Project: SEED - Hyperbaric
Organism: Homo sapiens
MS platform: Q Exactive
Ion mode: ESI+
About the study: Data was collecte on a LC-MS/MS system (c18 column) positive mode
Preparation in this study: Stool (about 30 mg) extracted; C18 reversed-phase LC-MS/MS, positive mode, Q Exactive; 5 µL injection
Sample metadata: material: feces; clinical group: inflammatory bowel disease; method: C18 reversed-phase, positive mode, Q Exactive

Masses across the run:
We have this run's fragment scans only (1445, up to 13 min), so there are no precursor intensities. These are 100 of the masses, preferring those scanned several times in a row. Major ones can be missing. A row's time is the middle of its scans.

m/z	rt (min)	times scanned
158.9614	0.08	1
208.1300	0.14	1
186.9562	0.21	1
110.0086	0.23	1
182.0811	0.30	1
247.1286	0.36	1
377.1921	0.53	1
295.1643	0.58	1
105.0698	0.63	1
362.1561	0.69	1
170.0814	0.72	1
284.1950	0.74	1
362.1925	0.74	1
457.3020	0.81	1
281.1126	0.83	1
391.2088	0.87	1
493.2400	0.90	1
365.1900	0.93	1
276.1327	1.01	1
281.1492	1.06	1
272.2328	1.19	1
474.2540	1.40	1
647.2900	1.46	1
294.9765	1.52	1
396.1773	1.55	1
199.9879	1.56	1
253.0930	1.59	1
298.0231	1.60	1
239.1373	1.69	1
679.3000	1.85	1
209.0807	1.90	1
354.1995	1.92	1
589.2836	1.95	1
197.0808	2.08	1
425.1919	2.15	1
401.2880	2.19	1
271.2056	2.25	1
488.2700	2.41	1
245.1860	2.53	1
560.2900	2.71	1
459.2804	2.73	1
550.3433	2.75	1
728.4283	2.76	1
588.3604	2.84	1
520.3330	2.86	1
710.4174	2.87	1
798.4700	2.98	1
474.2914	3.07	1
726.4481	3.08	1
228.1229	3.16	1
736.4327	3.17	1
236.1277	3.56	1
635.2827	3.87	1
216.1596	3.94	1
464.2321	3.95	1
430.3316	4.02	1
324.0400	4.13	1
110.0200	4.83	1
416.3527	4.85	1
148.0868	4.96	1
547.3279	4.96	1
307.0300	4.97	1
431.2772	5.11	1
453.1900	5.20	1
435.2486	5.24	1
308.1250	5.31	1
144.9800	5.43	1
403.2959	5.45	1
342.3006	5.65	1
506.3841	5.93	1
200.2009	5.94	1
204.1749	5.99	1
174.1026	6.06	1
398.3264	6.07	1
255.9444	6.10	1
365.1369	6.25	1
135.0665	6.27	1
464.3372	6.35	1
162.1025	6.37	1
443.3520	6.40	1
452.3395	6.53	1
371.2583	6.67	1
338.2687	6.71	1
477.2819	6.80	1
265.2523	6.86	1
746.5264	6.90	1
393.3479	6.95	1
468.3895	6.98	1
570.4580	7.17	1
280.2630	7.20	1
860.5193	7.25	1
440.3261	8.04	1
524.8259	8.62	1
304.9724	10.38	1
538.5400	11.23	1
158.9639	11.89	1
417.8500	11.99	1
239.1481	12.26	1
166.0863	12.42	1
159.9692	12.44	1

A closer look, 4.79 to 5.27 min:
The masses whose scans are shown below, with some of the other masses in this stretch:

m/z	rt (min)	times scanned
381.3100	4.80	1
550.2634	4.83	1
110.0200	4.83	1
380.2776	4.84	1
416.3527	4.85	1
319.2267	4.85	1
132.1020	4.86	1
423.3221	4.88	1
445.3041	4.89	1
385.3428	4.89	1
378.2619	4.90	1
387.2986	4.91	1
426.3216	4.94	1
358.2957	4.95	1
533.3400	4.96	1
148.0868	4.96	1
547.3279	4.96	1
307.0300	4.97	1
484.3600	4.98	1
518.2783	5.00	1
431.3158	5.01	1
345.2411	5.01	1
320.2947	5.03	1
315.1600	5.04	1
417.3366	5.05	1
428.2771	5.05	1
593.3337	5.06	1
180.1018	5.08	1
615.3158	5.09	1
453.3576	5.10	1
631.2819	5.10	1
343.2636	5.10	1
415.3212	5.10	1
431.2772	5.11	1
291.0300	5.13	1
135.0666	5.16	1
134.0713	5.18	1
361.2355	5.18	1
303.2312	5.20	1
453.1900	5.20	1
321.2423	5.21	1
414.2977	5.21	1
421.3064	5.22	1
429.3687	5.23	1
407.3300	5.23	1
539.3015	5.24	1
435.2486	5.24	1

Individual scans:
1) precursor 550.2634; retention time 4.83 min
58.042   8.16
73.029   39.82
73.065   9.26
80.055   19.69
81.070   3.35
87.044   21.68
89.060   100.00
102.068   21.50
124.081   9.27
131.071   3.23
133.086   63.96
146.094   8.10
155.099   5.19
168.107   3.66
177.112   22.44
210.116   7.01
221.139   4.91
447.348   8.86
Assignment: Low-mass fragments fit 133.086 C6H13O3+, 89.060 C4H9O2+, 87.044 C4H7O2+, 73.065 C4H9O+, 73.029 C3H5O2+.

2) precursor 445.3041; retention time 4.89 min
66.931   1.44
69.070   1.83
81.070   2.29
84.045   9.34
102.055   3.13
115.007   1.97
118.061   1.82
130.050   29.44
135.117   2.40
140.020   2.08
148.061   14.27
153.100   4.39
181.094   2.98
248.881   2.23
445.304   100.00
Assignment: C24H42N2NaO4+; most likely C24H42N2O4 as [M+Na]+. No structure assigned. Another ion of the same compound would help confirm this.
Peak formulas, by exact mass:
69.070 C5H9+
81.070 C6H9+
84.045 C4H6NO+
102.055 C4H8NO2+
130.050 C5H8NO3+
135.117 C10H15+
148.061 C5H10NO4+
153.100 C6H14N2NaO+
181.094 C7H14N2NaO2+
445.304 C24H42N2NaO4+ (precursor)

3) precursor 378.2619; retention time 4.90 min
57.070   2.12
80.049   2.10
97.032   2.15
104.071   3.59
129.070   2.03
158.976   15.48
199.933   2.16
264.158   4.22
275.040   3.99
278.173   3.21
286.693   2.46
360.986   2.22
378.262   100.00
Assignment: Low-mass fragments fit 129.070 C10H9+, 104.071 C4H10NO2+, 80.049 C5H6N+, 57.070 C4H9+.

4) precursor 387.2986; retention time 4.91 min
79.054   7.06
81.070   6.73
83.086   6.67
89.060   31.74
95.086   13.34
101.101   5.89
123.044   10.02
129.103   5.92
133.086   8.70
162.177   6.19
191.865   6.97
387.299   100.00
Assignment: Tentative composition C22H40N2NaO2+. Another ion of the same compound would help confirm this.
Peak formulas, by exact mass:
79.054 C6H7+
81.070 C6H9+
83.086 C6H11+
95.086 C7H11+
123.044 C7H7O2+
129.103 C6H13N2O+
387.299 C22H40N2NaO2+ (precursor)

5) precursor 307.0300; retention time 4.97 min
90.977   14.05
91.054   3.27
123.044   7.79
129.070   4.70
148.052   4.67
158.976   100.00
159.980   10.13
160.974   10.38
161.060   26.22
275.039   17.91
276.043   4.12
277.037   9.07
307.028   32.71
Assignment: Tentative composition C16H13Cl2O2+.
Peak formulas, by exact mass:
123.044 C7H7O2+
129.070 C10H9+
158.976 C7H5Cl2+
161.060 C10H9O2+
307.028 C16H13Cl2O2+ (precursor)

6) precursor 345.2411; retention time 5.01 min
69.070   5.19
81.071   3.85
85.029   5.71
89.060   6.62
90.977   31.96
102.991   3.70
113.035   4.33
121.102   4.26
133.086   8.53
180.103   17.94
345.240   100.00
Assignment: Low-mass fragments fit 133.086 C6H13O3+, 121.102 C9H13+, 113.035 C4H5N2O2+, 89.060 C4H9O2+, 85.029 C4H5O2+, 81.071 C6H9+, 69.070 C5H9+.

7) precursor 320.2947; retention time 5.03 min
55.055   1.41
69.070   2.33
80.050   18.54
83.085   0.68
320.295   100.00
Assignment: C21H38NO+; most likely C21H38NO as [M]+. No structure assigned.
Peak formulas, by exact mass:
55.055 C4H7+
69.070 C5H9+
80.050 C5H6N+
320.295 C21H38NO+ (precursor)
Chance of each structure for C21H38NO [M]+:
16-pyridin-1-ium-1-ylhexadecan-1-ol, OCCCCCCCCCCCCCCCC[n+]1ccccc1, p=0.16
something else, p=0.84

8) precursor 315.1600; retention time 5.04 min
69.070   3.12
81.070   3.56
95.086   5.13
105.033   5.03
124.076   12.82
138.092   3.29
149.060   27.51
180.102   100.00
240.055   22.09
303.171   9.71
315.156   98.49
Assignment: Low-mass fragments fit 124.076 C7H10NO+, 95.086 C7H11+.

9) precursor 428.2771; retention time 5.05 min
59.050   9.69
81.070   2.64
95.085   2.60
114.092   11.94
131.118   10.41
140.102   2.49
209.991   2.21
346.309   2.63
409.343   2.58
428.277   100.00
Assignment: Low-mass fragments fit 114.092 C6H12NO+, 95.085 C7H11+, 81.070 C6H9+, 59.050 C3H7O+.

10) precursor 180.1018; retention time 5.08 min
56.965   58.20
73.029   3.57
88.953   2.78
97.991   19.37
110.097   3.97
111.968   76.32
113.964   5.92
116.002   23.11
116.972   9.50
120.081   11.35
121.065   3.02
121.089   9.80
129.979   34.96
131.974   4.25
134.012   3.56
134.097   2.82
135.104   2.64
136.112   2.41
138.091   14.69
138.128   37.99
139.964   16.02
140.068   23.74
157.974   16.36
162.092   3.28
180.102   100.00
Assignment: The ion is C10H14NO2+. This scan alone may not settle the call. Much of the strong signal is not assigned to this ion.

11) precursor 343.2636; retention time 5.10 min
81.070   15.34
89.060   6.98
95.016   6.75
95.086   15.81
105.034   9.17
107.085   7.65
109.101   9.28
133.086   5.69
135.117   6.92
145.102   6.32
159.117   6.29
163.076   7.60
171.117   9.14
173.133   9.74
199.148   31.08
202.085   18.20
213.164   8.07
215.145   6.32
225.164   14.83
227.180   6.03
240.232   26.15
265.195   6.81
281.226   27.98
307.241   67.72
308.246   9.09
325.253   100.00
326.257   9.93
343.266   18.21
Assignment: The ion is C23H35O2+.
Peak formulas, by exact mass:
81.070 C6H9+
95.086 C7H11+
105.034 C7H5O+
107.085 C8H11+
109.101 C8H13+
135.117 C10H15+
145.102 C11H13+
159.117 C12H15+
163.076 C10H11O2+
171.117 C13H15+
173.133 C13H17+
199.148 C15H19+
213.164 C16H21+
225.164 C17H21+
227.180 C17H23+
265.195 C20H25+
281.226 C21H29+ loss of C2H6O2
307.241 C23H31+ loss of 2 H2O
325.253 C23H33O+ loss of H2O
343.266 C23H35O2+ (precursor)

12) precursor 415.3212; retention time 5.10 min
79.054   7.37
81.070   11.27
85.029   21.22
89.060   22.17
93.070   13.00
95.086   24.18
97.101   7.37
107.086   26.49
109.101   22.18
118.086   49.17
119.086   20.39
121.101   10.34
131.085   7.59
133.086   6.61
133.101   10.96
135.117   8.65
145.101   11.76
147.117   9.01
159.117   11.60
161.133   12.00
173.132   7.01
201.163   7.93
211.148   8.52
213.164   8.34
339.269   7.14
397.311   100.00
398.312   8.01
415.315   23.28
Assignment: Tentatively trihydroxycholestanoic acid, CC(CCCC(C)C1CCC2C3C(O)CC4CC(O)CCC4(C)C3CC(O)C12C)C(=O)O or a related isomer (C27H46O5, [M+H-2H2O]+). Likely class: Steroids and steroid derivatives. This scan alone may not settle the call.
Peak formulas, by exact mass:
79.054 C6H7+
81.070 C6H9+
85.029 C4H5O2+
93.070 C7H9+
95.086 C7H11+
97.101 C7H13+
107.086 C8H11+
109.101 C8H13+
119.086 C9H11+
121.101 C9H13+
131.085 C10H11+
133.101 C10H13+
135.117 C10H15+
145.101 C11H13+
147.117 C11H15+
159.117 C12H15+
161.133 C12H17+
173.132 C13H17+
201.163 C15H21+
211.148 C16H19+
213.164 C16H21+
339.269 C24H35O+ loss of C3H8O2
397.311 C27H41O2+ loss of H2O
Chance of each structure for C27H46O5 [M+H-2H2O]+:
trihydroxycholestanoic acid, CC(CCCC(C)C1CCC2C3C(O)CC4CC(O)CCC4(C)C3CC(O)C12C)C(=O)O, p=0.13
CCC1C(O)C2C(CC(O)C3(C)C(C(C)CC(C)C(=O)O)CCC23)C2(C)CCC(O)CC12, p=0.03
something else, p=0.84

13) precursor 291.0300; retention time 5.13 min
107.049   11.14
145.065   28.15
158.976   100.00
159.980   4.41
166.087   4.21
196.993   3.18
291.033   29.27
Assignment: Low-mass fragments fit 107.049 C7H7O+. Tentative formulas, best first: C11H13Cl2N2O3+ 0.44.

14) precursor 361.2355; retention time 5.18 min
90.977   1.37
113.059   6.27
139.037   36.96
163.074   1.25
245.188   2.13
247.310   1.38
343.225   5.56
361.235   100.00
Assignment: C20H34NaO4+; most likely C20H34O4 as [M+Na]+. No structure assigned.
Peak formulas, by exact mass:
113.059 C6H9O2+
139.037 C5H8NaO3+
245.188 C15H26NaO+
343.225 C20H32NaO3+ loss of H2O
361.235 C20H34NaO4+ (precursor)

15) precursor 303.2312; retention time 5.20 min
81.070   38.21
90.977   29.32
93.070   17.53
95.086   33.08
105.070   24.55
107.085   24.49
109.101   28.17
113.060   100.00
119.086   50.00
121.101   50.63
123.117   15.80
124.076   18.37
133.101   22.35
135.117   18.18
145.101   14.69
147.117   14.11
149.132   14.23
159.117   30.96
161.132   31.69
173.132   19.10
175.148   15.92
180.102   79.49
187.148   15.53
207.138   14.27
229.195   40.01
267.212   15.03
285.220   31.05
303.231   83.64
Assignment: The ion is C20H31O2+.
Peak formulas, by exact mass:
81.070 C6H9+
93.070 C7H9+
95.086 C7H11+
105.070 C8H9+
107.085 C8H11+
109.101 C8H13+
113.060 C6H9O2+
119.086 C9H11+
121.101 C9H13+
123.117 C9H15+
133.101 C10H13+
135.117 C10H15+
145.101 C11H13+
147.117 C11H15+
149.132 C11H17+
159.117 C12H15+
161.132 C12H17+
173.132 C13H17+
175.148 C13H19+
187.148 C14H19+
207.138 C13H19O2+ loss of C7H12
229.195 C17H25+ loss of C3H6O2
267.212 C20H27+ loss of 2 H2O
285.220 C20H29O+ loss of H2O
303.231 C20H31O2+ (precursor)

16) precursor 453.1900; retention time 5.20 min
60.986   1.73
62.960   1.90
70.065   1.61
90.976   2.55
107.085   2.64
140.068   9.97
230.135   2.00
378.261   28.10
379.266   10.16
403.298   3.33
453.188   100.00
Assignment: Low-mass fragments fit 107.085 C8H11+, 70.065 C4H8N+.

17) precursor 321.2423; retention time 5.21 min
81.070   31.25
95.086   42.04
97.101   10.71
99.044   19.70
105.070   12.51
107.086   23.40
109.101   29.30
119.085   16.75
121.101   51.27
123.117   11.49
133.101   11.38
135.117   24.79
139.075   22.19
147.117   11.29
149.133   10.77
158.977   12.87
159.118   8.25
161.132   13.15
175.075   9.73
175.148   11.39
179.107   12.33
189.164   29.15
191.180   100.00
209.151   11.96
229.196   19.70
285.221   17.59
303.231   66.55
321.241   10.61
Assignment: C20H33O3+; most likely C20H32O3 as [M+H]+. No structure assigned.
Peak formulas, by exact mass:
81.070 C6H9+
95.086 C7H11+
97.101 C7H13+
99.044 C5H7O2+
105.070 C8H9+
107.086 C8H11+
109.101 C8H13+
119.085 C9H11+
121.101 C9H13+
123.117 C9H15+
133.101 C10H13+
135.117 C10H15+
139.075 C8H11O2+
147.117 C11H15+
149.133 C11H17+
159.118 C12H15+
161.132 C12H17+
175.075 C11H11O2+
175.148 C13H19+
179.107 C11H15O2+
189.164 C14H21+
191.180 C14H23+
229.196 C17H25+ loss of C3H8O3
285.221 C20H29O+ loss of 2 H2O
303.231 C20H31O2+ loss of H2O
321.241 C20H33O3+ (precursor)

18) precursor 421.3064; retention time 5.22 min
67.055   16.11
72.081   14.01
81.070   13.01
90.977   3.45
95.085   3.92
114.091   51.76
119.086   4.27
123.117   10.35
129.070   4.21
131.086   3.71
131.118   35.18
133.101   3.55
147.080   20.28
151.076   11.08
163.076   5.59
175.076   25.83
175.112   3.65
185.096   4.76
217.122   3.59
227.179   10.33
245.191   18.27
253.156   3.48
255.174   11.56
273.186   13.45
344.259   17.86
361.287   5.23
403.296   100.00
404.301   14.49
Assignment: C24H41N2O4+; most likely C24H40N2O4 as [M+H]+. No structure assigned.
Peak formulas, by exact mass:
67.055 C5H7+
72.081 C4H10N+
81.070 C6H9+
114.091 C6H12NO+
119.086 C9H11+
123.117 C9H15+
129.070 C10H9+
131.118 C6H15N2O+
147.080 C10H11O+
151.076 C9H11O2+
163.076 C10H11O2+
175.076 C11H11O2+
185.096 C13H13O+
227.179 C17H23+
245.191 C17H25O+
273.186 C18H25O2+
344.259 C22H34NO2+ loss of C2H7NO2
361.287 C22H37N2O2+ loss of C2H4O2
403.296 C24H39N2O3+ loss of H2O

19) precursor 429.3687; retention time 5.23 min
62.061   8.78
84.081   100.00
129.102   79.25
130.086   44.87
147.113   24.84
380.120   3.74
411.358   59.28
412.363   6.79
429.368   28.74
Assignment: C24H49N2O4+; most likely C24H48N2O4 as [M+H]+. No structure assigned.
Peak formulas, by exact mass:
62.061 C2H8NO+
84.081 C5H10N+
129.102 C6H13N2O+
130.086 C6H12NO2+
147.113 C6H15N2O2+
411.358 C24H47N2O3+ loss of H2O
429.368 C24H49N2O4+ (precursor)
Chance of each structure for C24H48N2O4 [M+H]+:
6-amino-2-(12-hydroxyoctadecanoylamino)hexanoic acid, CCCCCCC(O)CCCCCCCCCCC(=O)NC(CCCCN)C(=O)O, p=0.45
CCCCCCCCCCCCCCCC(O)CC(=O)NC(CCCCN)C(=O)O (in silico), p=0.06
something else, p=0.49

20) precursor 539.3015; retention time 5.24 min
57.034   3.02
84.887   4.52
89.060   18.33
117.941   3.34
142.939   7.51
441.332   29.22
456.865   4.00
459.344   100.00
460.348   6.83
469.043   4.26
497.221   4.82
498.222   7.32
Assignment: C27H48NaO7S+; most likely C27H48O7S as [M+Na]+. No structure assigned. Likely class: Steroids and steroid derivatives.
Peak formulas, by exact mass:
441.332 C27H46NaO3+ loss of H2O4S
459.344 C27H48NaO4+ loss of SO3

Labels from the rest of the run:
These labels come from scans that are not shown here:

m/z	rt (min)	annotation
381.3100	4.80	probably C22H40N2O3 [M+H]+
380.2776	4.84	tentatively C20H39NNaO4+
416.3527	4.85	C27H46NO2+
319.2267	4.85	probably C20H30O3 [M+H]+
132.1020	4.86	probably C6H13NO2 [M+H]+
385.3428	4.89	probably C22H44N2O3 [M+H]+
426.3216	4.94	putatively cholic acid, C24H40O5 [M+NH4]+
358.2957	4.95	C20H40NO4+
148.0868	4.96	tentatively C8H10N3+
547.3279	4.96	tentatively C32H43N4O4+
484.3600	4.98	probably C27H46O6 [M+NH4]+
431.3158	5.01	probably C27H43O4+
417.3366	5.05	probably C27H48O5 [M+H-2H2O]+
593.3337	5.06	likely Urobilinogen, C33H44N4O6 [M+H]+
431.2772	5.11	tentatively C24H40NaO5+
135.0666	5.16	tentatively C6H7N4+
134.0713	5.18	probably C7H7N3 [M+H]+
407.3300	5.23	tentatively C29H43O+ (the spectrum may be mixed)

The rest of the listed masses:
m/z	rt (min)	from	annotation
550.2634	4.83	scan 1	unassigned
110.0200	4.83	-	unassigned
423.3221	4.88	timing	probably [M+H]+ of the molecule that gives 445.3041 (C24H42N2O4)
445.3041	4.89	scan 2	probably C24H42N2O4 [M+Na]+
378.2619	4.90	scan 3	unassigned
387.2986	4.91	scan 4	tentatively C22H40N2NaO2+
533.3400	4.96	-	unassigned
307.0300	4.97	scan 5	tentatively C16H13Cl2O2+
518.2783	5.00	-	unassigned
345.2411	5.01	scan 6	unassigned
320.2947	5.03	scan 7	probably C21H38NO [M]+
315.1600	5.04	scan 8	unassigned
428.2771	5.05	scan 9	unassigned
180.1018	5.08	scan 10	probably C10H14NO2+ (the spectrum may be mixed)
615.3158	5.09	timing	probably [M+Na]+ of the molecule that gives 593.3337 (likely Urobilinogen)
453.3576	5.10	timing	probably [M+H]+ of the molecule that gives 417.3366 (C27H48O5)
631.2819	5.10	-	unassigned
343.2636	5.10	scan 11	C23H35O2+
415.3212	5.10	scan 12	tentatively trihydroxycholestanoic acid or an isomer, C27H46O5 [M+H-2H2O]+
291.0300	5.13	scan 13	unassigned
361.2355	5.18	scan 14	probably C20H34O4 [M+Na]+
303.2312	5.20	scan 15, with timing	probably [M+H-H2O]+ of the molecule that gives 321.2423 (C20H32O3)
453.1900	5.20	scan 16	unassigned
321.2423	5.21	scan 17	probably C20H32O3 [M+H]+
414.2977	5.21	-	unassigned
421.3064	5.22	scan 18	probably C24H40N2O4 [M+H]+
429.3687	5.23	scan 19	probably C24H48N2O4 [M+H]+
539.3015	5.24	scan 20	probably C27H48O7S [M+Na]+
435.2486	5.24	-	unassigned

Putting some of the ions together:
- At 4.89 min, 2 masses probably come from one molecule, C24H42N2O4: 445.3041 [M+Na]+ and 423.3221 [M+H]+.
- At 5.05 min, 2 masses probably come from one molecule, C27H48O5: 417.3366 [M+H-2H2O]+ and 453.3576 [M+H]+.
- At 5.06 min, 2 masses probably come from one molecule, likely Urobilinogen (C33H44N4O6): 593.3337 [M+H]+ and 615.3158 [M+Na]+.
- At 5.21 min, 2 masses probably come from one molecule, C20H32O3: 321.2423 [M+H]+ and 303.2312 [M+H-H2O]+.